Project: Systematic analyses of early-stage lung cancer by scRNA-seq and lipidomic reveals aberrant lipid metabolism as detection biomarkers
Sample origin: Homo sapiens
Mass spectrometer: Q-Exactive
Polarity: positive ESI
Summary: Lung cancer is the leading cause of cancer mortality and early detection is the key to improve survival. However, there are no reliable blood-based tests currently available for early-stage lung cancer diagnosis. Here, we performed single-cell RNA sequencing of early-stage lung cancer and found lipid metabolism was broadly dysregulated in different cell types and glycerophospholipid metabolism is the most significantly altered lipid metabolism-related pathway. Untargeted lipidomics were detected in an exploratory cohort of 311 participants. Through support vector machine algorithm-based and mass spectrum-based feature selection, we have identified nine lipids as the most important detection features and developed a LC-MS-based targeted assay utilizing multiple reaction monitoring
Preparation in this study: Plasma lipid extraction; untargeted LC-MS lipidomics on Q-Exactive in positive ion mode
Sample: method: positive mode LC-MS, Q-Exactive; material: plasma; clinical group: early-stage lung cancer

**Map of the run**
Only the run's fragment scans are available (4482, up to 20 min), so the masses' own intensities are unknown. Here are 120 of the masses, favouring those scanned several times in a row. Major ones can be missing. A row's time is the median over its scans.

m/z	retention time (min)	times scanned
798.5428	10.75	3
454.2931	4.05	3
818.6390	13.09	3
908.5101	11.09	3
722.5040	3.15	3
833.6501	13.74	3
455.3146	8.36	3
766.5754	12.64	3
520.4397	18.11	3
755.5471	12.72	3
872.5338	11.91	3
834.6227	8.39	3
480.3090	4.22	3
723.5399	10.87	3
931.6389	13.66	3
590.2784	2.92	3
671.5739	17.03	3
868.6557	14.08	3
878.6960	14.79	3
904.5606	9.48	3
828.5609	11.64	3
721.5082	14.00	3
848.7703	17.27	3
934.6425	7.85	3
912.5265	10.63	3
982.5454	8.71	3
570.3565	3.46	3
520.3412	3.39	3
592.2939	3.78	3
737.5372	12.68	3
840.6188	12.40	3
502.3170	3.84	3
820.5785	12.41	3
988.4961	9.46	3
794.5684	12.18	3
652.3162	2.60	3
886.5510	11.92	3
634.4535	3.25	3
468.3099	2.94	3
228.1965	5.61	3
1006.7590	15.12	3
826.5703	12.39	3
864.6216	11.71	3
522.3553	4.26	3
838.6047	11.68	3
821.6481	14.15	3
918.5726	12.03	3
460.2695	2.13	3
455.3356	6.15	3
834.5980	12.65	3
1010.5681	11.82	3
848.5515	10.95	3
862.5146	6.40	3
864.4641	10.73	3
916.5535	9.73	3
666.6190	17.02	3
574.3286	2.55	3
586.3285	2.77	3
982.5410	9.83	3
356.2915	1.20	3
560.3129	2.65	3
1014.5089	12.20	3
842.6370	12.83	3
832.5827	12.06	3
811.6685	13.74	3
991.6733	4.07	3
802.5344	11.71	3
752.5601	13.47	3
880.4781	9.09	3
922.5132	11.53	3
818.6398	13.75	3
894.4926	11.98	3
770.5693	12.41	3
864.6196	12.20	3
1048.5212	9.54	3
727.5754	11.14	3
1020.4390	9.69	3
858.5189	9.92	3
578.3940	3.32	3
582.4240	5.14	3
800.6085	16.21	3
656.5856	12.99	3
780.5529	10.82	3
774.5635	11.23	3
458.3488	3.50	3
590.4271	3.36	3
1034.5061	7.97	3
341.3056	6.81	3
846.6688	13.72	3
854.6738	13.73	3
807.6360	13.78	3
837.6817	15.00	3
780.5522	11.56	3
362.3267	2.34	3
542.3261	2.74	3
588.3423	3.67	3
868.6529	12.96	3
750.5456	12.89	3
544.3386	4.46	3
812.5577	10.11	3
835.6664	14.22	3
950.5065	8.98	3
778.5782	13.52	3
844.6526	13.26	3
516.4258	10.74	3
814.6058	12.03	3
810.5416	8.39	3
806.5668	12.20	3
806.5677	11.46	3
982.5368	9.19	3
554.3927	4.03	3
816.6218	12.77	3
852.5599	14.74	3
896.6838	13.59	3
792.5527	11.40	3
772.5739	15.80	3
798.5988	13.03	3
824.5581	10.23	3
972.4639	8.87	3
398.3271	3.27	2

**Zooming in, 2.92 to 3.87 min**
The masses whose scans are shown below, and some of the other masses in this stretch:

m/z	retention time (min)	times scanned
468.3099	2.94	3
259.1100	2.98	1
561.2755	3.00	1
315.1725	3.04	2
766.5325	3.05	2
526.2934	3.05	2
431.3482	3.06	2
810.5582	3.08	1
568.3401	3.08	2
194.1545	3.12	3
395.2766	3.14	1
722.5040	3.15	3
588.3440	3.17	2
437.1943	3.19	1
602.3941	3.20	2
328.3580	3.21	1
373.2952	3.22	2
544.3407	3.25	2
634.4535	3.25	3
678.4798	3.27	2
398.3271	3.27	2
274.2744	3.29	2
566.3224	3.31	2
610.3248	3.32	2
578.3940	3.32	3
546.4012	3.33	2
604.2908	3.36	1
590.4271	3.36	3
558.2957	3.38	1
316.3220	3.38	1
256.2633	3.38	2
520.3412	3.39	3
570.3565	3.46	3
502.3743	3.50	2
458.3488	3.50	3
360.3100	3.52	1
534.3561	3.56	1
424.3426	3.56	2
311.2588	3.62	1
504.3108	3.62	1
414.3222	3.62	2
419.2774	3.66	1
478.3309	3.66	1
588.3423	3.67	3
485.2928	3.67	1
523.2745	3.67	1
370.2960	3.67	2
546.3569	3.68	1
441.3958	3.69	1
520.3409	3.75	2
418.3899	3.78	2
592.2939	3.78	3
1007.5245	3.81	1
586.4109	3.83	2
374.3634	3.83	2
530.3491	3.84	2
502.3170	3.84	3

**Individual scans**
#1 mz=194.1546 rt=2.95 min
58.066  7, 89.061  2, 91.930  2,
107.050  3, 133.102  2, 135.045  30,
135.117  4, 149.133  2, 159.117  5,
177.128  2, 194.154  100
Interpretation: Likely formula C12H19NO ([M+H]+, ion C12H20NO+).

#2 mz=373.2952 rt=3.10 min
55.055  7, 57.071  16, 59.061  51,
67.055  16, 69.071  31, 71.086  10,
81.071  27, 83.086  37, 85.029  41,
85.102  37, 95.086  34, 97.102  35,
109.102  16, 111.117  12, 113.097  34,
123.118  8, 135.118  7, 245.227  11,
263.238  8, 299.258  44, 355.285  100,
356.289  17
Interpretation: Tentatively the lipid MG 18:1;O (C21H40O5, [M+H]+). Confidence 0.77.
Peak assignments:
- 55.055: C4H7+
- 57.071: C4H9+
- 67.055: C5H7+
- 69.071: C5H9+
- 71.086: C5H11+
- 81.071: C6H9+
- 83.086: C6H11+
- 85.029: C4H5O2+
- 85.102: C6H13+
- 95.086: C7H11+
- 97.102: C7H13+
- 109.102: C8H13+
- 111.117: C8H15+
- 113.097: C7H13O+
- 123.118: C9H15+
- 135.118: C10H15+
- 245.227: C18H29+
- 263.238: C18H31O+
- 299.258: C18H35O3+ loss of C3H6O2
- 355.285: C21H39O4+ loss of H2O

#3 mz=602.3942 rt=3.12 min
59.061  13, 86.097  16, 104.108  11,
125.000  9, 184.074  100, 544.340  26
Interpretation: Low-mass fragments fit 104.108 C5H14NO+, 86.097 C5H12N+, 59.061 C2H7N2+.

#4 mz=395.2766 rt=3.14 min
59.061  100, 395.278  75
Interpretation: Elutes with scan 2, and together they fit one molecule, C21H40O5, as [M+H]+ there and [M+Na]+ here. The ion is then C21H40NaO5+.

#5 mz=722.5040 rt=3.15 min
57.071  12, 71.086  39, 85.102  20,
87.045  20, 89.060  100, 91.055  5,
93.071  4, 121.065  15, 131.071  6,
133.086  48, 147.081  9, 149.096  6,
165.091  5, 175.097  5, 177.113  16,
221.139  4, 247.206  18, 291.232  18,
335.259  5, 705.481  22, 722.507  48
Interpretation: Tentatively CCCCCCCCCc1ccc(OCCOCCOCCOCCOCCOCCOCCOCCOCCOCCOCCO)cc1 or a related isomer (C37H68O12, [M+NH4]+). Confidence 0.52. Likely class: Phenol ethers.
Ranked candidates for C37H68O12 [M+NH4]+:
- CCCCCCCCCc1ccc(OCCOCCOCCOCCOCCOCCOCCOCCOCCOCCOCCO)cc1, p=37%
- CCCCCCC(C)(C)c1ccc(OCCOCCOCCOCCOCCOCCOCCOCCOCCOCCOCCO)cc1, p=11%
- CCC(C)CCC(CC)c1ccc(OCCOCCOCCOCCOCCOCCOCCOCCOCCOCCOCCO)cc1, p=6%
- other, p=46%
Peak assignments:
- 57.071: C4H9+
- 71.086: C5H11+
- 85.102: C6H13+
- 87.045: C4H7O2+
- 89.060: C4H9O2+
- 91.055: C7H7+
- 93.071: C7H9+
- 121.065: C8H9O+
- 131.071: C6H11O3+
- 133.086: C6H13O3+
- 147.081: C10H11O+
- 149.096: C10H13O+
- 165.091: C10H13O2+
- 175.097: C8H15O4+
- 177.113: C8H17O4+
- 221.139: C10H21O5+
- 247.206: C17H27O+
- 291.232: C19H31O2+
- 335.259: C21H35O3+
- 705.481: C37H69O12+ loss of NH3
- 722.507: C37H72NO12+ precursor

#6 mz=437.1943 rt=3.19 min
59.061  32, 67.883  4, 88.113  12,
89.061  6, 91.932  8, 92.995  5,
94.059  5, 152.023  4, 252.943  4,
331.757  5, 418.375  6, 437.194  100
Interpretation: Low-mass fragments fit 89.061 C4H9O2+, 88.113 C5H14N+, 59.061 C2H7N2+. Commonly read as 89.061 (polyethylene glycol unit), though other structures fit.

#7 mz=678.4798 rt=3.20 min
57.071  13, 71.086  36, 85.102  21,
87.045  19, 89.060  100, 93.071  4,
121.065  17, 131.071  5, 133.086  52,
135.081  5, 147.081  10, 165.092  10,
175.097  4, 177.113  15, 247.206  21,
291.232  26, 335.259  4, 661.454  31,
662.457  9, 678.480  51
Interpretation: Likely formula C35H64O11 ([M+NH4]+, ion C35H68NO11+). Confidence 0.97. Likely class: Phenol ethers.
Ranked candidates for C35H64O11 [M+NH4]+:
- CCCCCCCCCc1ccc(OCCOCCOCCOCCOCCOCCOCCOCCOCCOCCO)cc1, p=29%
- CCCCCCC(C)(C)c1ccc(OCCOCCOCCOCCOCCOCCOCCOCCOCCOCCO)cc1, p=14%
- CC(C)C(C)CC(C)(C)c1ccc(OCCOCCOCCOCCOCCOCCOCCOCCOCCOCCO)cc1, p=6%
- CC(C)CCCCCCc1ccc(OCCOCCOCCOCCOCCOCCOCCOCCOCCOCCO)cc1, p=3%
- other, p=48%
Peak assignments:
- 57.071: C4H9+
- 71.086: C5H11+
- 85.102: C6H13+
- 87.045: C4H7O2+
- 89.060: C4H9O2+
- 93.071: C7H9+
- 121.065: C8H9O+
- 131.071: C6H11O3+
- 133.086: C6H13O3+
- 135.081: C9H11O+
- 147.081: C10H11O+
- 165.092: C10H13O2+
- 175.097: C8H15O4+
- 177.113: C8H17O4+
- 247.206: C17H27O+
- 291.232: C19H31O2+
- 335.259: C21H35O3+
- 661.454: C35H65O11+ loss of NH3
- 678.480: C35H68NO11+ precursor

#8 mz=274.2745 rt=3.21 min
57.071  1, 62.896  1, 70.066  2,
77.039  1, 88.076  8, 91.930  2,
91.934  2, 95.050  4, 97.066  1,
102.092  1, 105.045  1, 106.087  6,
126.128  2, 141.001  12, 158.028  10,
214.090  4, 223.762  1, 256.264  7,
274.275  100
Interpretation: Ion formula C16H36NO2+; adduct and structure open.

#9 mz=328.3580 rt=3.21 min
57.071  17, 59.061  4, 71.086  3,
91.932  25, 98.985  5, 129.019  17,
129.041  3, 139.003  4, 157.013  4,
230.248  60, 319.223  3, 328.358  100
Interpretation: Likely formula C21H45NO ([M+H]+, ion C21H46NO+). Confidence 0.78. Likely class: Organonitrogen compounds.
Peak assignments:
- 57.071: C4H9+
- 71.086: C5H11+
- 230.248: C14H32NO+ loss of C7H14
- 328.358: C21H46NO+ precursor

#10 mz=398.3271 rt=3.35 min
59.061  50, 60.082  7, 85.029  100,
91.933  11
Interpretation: Ion formula C23H44NO4+; adduct and structure open. Confidence 1.00. Likely class: Fatty Acyls.
Peak assignments:
- 60.082: C3H10N+
- 85.029: C4H5O2+

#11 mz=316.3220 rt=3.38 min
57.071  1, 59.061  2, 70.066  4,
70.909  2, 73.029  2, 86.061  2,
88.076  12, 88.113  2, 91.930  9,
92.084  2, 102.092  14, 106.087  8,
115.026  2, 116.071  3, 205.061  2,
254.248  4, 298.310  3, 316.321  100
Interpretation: Ion formula C19H42NO2+; adduct and structure open. Confidence 1.00.
Peak assignments:
- 57.071: C4H9+
- 73.029: C3H5O2+
- 254.248: C16H32NO+
- 298.310: C19H40NO+ loss of H2O
- 316.321: C19H42NO2+ precursor

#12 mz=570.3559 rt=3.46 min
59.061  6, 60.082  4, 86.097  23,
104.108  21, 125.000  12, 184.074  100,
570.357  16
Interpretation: Fragments are those of a lysophosphatidylcholine. Mass fits LPC 22:5, C30H52NO7P, as [M+H]+. Double-bond position and branching are not determined.
Peak assignments:
- 60.082: C3H10N+
- 86.097: C5H12N+
- 104.108: C5H14NO+
- 125.000: C2H6O4P+
- 184.074: C5H15NO4P+
- 570.357: C30H53NO7P+ precursor

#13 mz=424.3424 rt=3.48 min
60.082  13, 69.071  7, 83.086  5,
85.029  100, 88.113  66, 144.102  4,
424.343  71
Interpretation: Ion formula C25H46NO4+; adduct and structure open. Confidence 1.00. Likely class: Fatty Acyls.
Peak assignments:
- 60.082: C3H10N+
- 69.071: C5H9+
- 83.086: C6H11+
- 85.029: C4H5O2+
- 88.113: C5H14N+
- 144.102: C7H14NO2+
- 424.343: C25H46NO4+ precursor

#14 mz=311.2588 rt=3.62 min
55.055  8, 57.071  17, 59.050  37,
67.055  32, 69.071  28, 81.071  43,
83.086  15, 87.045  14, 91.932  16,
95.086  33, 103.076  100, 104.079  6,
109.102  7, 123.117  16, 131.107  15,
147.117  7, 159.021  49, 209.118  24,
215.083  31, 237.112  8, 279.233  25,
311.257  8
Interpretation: Ion formula C19H35O3+; adduct and structure open. Confidence 0.94.
Ranked candidates for C19H34O3 [M+H]+:
- S-Methoprene, COC(C)(C)CCCC(C)CC=CC(C)=CC(=O)OC(C)C, p=11%
- other, p=89%
Peak assignments:
- 55.055: C4H7+
- 57.071: C4H9+
- 59.050: C3H7O+
- 67.055: C5H7+
- 69.071: C5H9+
- 81.071: C6H9+
- 83.086: C6H11+
- 87.045: C4H7O2+
- 95.086: C7H11+
- 103.076: C5H11O2+
- 109.102: C8H13+
- 123.117: C9H15+ loss of C10H20O3
- 131.107: C7H15O2+ loss of C12H20O
- 147.117: C11H15+
- 279.233: C18H31O2+ loss of CH4O
- 311.257: C19H35O3+ precursor

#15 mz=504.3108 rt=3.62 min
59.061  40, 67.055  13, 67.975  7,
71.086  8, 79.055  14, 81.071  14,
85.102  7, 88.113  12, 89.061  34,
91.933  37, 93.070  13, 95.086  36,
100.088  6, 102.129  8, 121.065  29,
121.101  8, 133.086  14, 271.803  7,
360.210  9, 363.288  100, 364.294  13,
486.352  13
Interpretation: lysophosphatidylethanolamine; LPE 20:3; C25H46NO7P; [M+H]+. Double-bond position and branching are not determined.
Peak assignments:
- 67.055: C5H7+
- 71.086: C5H11+
- 79.055: C6H7+
- 81.071: C6H9+
- 85.102: C6H13+
- 88.113: C5H14N+
- 93.070: C7H9+
- 95.086: C7H11+
- 102.129: C6H16N+
- 121.065: C8H9O+
- 121.101: C9H13+
- 363.288: C23H39O3+ loss of C2H8NO4P

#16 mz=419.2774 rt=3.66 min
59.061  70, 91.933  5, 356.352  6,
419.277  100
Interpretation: Ion formula C23H40NaO5+; adduct and structure open. Another ion of the same compound would help confirm this.

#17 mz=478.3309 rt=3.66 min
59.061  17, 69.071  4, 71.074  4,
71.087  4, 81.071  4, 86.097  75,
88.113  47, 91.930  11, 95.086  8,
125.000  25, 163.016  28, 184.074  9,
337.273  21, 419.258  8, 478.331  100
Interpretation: Probably LPC 16:0, C24H50NO7P, as [M+H-H2O]+. Confidence 0.75.
Peak assignments:
- 69.071: C5H9+
- 71.087: C5H11+
- 81.071: C6H9+
- 86.097: C5H12N+
- 88.113: C5H14N+
- 95.086: C7H11+
- 125.000: C2H6O4P+
- 163.016: C5H8O4P+
- 184.074: C5H15NO4P+
- 337.273: C21H37O3+
- 419.258: C21H40O6P+ loss of C3H9N
- 478.331: C24H49NO6P+ precursor

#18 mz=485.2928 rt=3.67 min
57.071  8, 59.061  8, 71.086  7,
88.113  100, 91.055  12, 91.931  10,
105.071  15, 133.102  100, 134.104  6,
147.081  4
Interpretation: Best ion formula, uncertain: C29H41O6+. Another ion of the same compound would help confirm this. Confidence 0.74.
Peak assignments:
- 57.071: C4H9+
- 71.086: C5H11+
- 91.055: C7H7+
- 105.071: C8H9+
- 133.102: C10H13+
- 147.081: C10H11O+

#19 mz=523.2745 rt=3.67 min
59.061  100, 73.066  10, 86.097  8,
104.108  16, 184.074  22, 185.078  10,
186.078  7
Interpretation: Low-mass fragments fit 104.108 C5H14NO+, 86.097 C5H12N+, 59.061 C2H7N2+. Commonly read as 104.108 (choline), though other structures fit.

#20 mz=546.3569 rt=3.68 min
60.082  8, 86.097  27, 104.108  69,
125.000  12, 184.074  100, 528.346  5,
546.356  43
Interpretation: Level 3: LPC 20:3 | C28H52NO7P | [M+H]+. The chain is known only by its carbons and double bonds.
Peak assignments:
- 60.082: C3H10N+
- 86.097: C5H12N+
- 104.108: C5H14NO+
- 125.000: C2H6O4P+
- 184.074: C5H15NO4P+
- 528.346: C28H51NO6P+ loss of H2O
- 546.356: C28H53NO7P+ precursor

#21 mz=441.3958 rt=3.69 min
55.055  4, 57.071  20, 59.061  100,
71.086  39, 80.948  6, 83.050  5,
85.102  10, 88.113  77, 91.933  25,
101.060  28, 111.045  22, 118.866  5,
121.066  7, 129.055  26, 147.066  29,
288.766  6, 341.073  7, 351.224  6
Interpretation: Likely formula C27H52O4 ([M+H]+, ion C27H53O4+).

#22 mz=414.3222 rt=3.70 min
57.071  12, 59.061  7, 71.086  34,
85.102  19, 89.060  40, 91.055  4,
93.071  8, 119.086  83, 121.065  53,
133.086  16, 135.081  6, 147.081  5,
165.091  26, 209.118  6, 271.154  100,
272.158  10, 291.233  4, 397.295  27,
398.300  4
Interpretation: Tentatively nonoxynol 4, CCCCCCCCCc1ccc(OCCOCCOCCOCCO)cc1 or a related isomer (C23H40O5, [M+NH4]+). Confidence 0.51.
Peak assignments:
- 57.071: C4H9+
- 71.086: C5H11+
- 85.102: C6H13+
- 91.055: C7H7+
- 93.071: C7H9+
- 119.086: C9H11+
- 121.065: C8H9O+
- 135.081: C9H11O+
- 147.081: C10H11O+
- 165.091: C10H13O2+
- 209.118: C12H17O3+
- 271.154: C14H23O5+ loss of C9H21N
- 397.295: C23H41O5+ loss of NH3

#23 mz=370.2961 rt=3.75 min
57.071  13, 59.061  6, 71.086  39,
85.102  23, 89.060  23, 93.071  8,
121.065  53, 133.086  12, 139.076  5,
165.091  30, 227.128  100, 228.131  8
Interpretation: Likely formula C21H36O4 ([M+NH4]+, ion C21H40NO4+). Confidence 0.96. Likely class: Phenol ethers.
Ranked candidates for C21H36O4 [M+NH4]+:
- CCCCCCC(C)(C)c1ccc(OCCOCCOCCO)cc1, p=29%
- other, p=71%
Peak assignments:
- 57.071: C4H9+
- 71.086: C5H11+
- 85.102: C6H13+
- 93.071: C7H9+
- 121.065: C8H9O+
- 139.076: C8H11O2+
- 165.091: C10H13O2+
- 227.128: C12H19O4+ loss of C9H21N

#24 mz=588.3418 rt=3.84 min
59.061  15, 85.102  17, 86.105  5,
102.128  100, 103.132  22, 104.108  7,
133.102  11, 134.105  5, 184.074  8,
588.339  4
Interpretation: Low-mass fragments fit 104.108 C5H14NO+, 102.128 C6H16N+, 85.102 C6H13+, 59.061 C2H7N2+.

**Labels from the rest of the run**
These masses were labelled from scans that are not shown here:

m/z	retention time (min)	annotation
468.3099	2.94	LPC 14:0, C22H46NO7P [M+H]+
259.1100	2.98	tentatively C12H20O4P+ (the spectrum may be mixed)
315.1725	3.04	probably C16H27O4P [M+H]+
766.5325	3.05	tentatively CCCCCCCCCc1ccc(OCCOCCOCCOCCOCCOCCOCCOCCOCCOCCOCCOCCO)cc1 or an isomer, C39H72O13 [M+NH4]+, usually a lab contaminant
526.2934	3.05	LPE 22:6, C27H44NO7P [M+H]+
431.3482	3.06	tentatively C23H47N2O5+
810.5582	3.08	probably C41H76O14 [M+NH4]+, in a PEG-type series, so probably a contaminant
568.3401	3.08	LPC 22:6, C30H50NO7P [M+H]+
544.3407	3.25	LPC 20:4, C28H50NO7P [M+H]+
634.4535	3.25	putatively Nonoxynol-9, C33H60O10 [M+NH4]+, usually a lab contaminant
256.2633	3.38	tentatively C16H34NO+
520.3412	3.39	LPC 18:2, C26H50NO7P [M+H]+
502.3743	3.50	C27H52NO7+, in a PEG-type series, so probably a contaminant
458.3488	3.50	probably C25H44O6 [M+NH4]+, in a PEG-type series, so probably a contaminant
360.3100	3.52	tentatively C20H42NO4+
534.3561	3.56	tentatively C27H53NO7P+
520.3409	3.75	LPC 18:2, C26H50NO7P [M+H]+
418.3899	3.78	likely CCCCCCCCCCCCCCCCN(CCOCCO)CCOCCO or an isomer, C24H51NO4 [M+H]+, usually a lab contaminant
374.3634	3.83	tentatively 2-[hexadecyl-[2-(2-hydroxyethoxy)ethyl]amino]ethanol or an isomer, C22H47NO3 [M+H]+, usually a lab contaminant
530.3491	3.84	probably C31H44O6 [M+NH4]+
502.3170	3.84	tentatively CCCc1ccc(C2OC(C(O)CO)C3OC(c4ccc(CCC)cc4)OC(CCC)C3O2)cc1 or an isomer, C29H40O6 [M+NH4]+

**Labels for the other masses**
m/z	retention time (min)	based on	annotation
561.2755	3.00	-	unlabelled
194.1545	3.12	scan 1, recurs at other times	probably C12H19NO [M+H]+ (perhaps background, or a peak's tail)
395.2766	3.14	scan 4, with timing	probably [M+Na]+ of the molecule that gives 373.2952 (tentatively MG 18:1;O)
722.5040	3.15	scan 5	tentatively CCCCCCCCCc1ccc(OCCOCCOCCOCCOCCOCCOCCOCCOCCOCCOCCO)cc1 or an isomer, C37H68O12 [M+NH4]+, usually a lab contaminant
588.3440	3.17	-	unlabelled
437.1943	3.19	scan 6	unlabelled
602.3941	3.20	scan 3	unlabelled
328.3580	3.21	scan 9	probably C21H45NO [M+H]+
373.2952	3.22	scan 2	tentatively MG 18:1;O, C21H40O5 [M+H]+
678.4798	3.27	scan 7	probably C35H64O11 [M+NH4]+, in a PEG-type series, so probably a contaminant
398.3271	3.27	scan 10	C23H44NO4+
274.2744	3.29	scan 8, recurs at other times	probably C16H36NO2+ (perhaps background, or a peak's tail)
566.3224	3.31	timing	probably [M+Na]+ of the molecule that gives 544.3407 (LPC 20:4)
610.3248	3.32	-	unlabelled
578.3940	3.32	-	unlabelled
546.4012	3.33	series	probably a PEG-type polymer or detergent, one of a series 44.026 Da apart in neutral mass
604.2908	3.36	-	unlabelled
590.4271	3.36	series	probably a PEG-type polymer or detergent, one of a series 44.026 Da apart in neutral mass
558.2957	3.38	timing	probably [M+K]+ of the molecule that gives 520.3412 (LPC 18:2)
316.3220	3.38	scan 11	C19H42NO2+
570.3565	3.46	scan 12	LPC 22:5, C30H52NO7P [M+H]+
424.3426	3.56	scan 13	C25H46NO4+
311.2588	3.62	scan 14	C19H35O3+
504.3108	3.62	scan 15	LPE 20:3, C25H46NO7P [M+H]+
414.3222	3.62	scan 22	tentatively nonoxynol 4 or an isomer, C23H40O5 [M+NH4]+, usually a lab contaminant
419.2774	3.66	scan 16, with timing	probably [M+Na]+ of the molecule that gives 414.3222 (tentatively nonoxynol 4 or an isomer), usually a lab contaminant
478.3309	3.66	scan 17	likely LPC 16:0, C24H50NO7P [M+H-H2O]+
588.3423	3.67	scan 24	unlabelled
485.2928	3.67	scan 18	tentatively C29H41O6+
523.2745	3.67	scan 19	unlabelled
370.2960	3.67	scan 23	probably C21H36O4 [M+NH4]+, in a PEG-type series, so probably a contaminant
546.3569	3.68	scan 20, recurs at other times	LPC 20:3, C28H52NO7P [M+H]+ (perhaps background, or a peak's tail)
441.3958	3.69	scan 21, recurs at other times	probably C27H52O4 [M+H]+ (perhaps background, or a peak's tail)
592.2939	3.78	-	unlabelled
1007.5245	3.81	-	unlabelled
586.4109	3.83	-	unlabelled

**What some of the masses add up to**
- At 3.22 min, 2 masses probably come from one molecule, tentatively MG 18:1;O (C21H40O5): 373.2952 [M+H]+ and 395.2766 [M+Na]+.
- At 3.25 min, 2 masses probably come from one molecule, LPC 20:4 (C28H50NO7P): 544.3407 [M+H]+ and 566.3224 [M+Na]+.
- At 3.39 min, 2 masses probably come from one molecule, LPC 18:2 (C26H50NO7P): 520.3412 [M+H]+ and 558.2957 [M+K]+.
- At 3.62 min, 2 masses probably come from one molecule, tentatively nonoxynol 4 or an isomer (C23H40O5), usually a lab contaminant: 414.3222 [M+NH4]+ and 419.2774 [M+Na]+.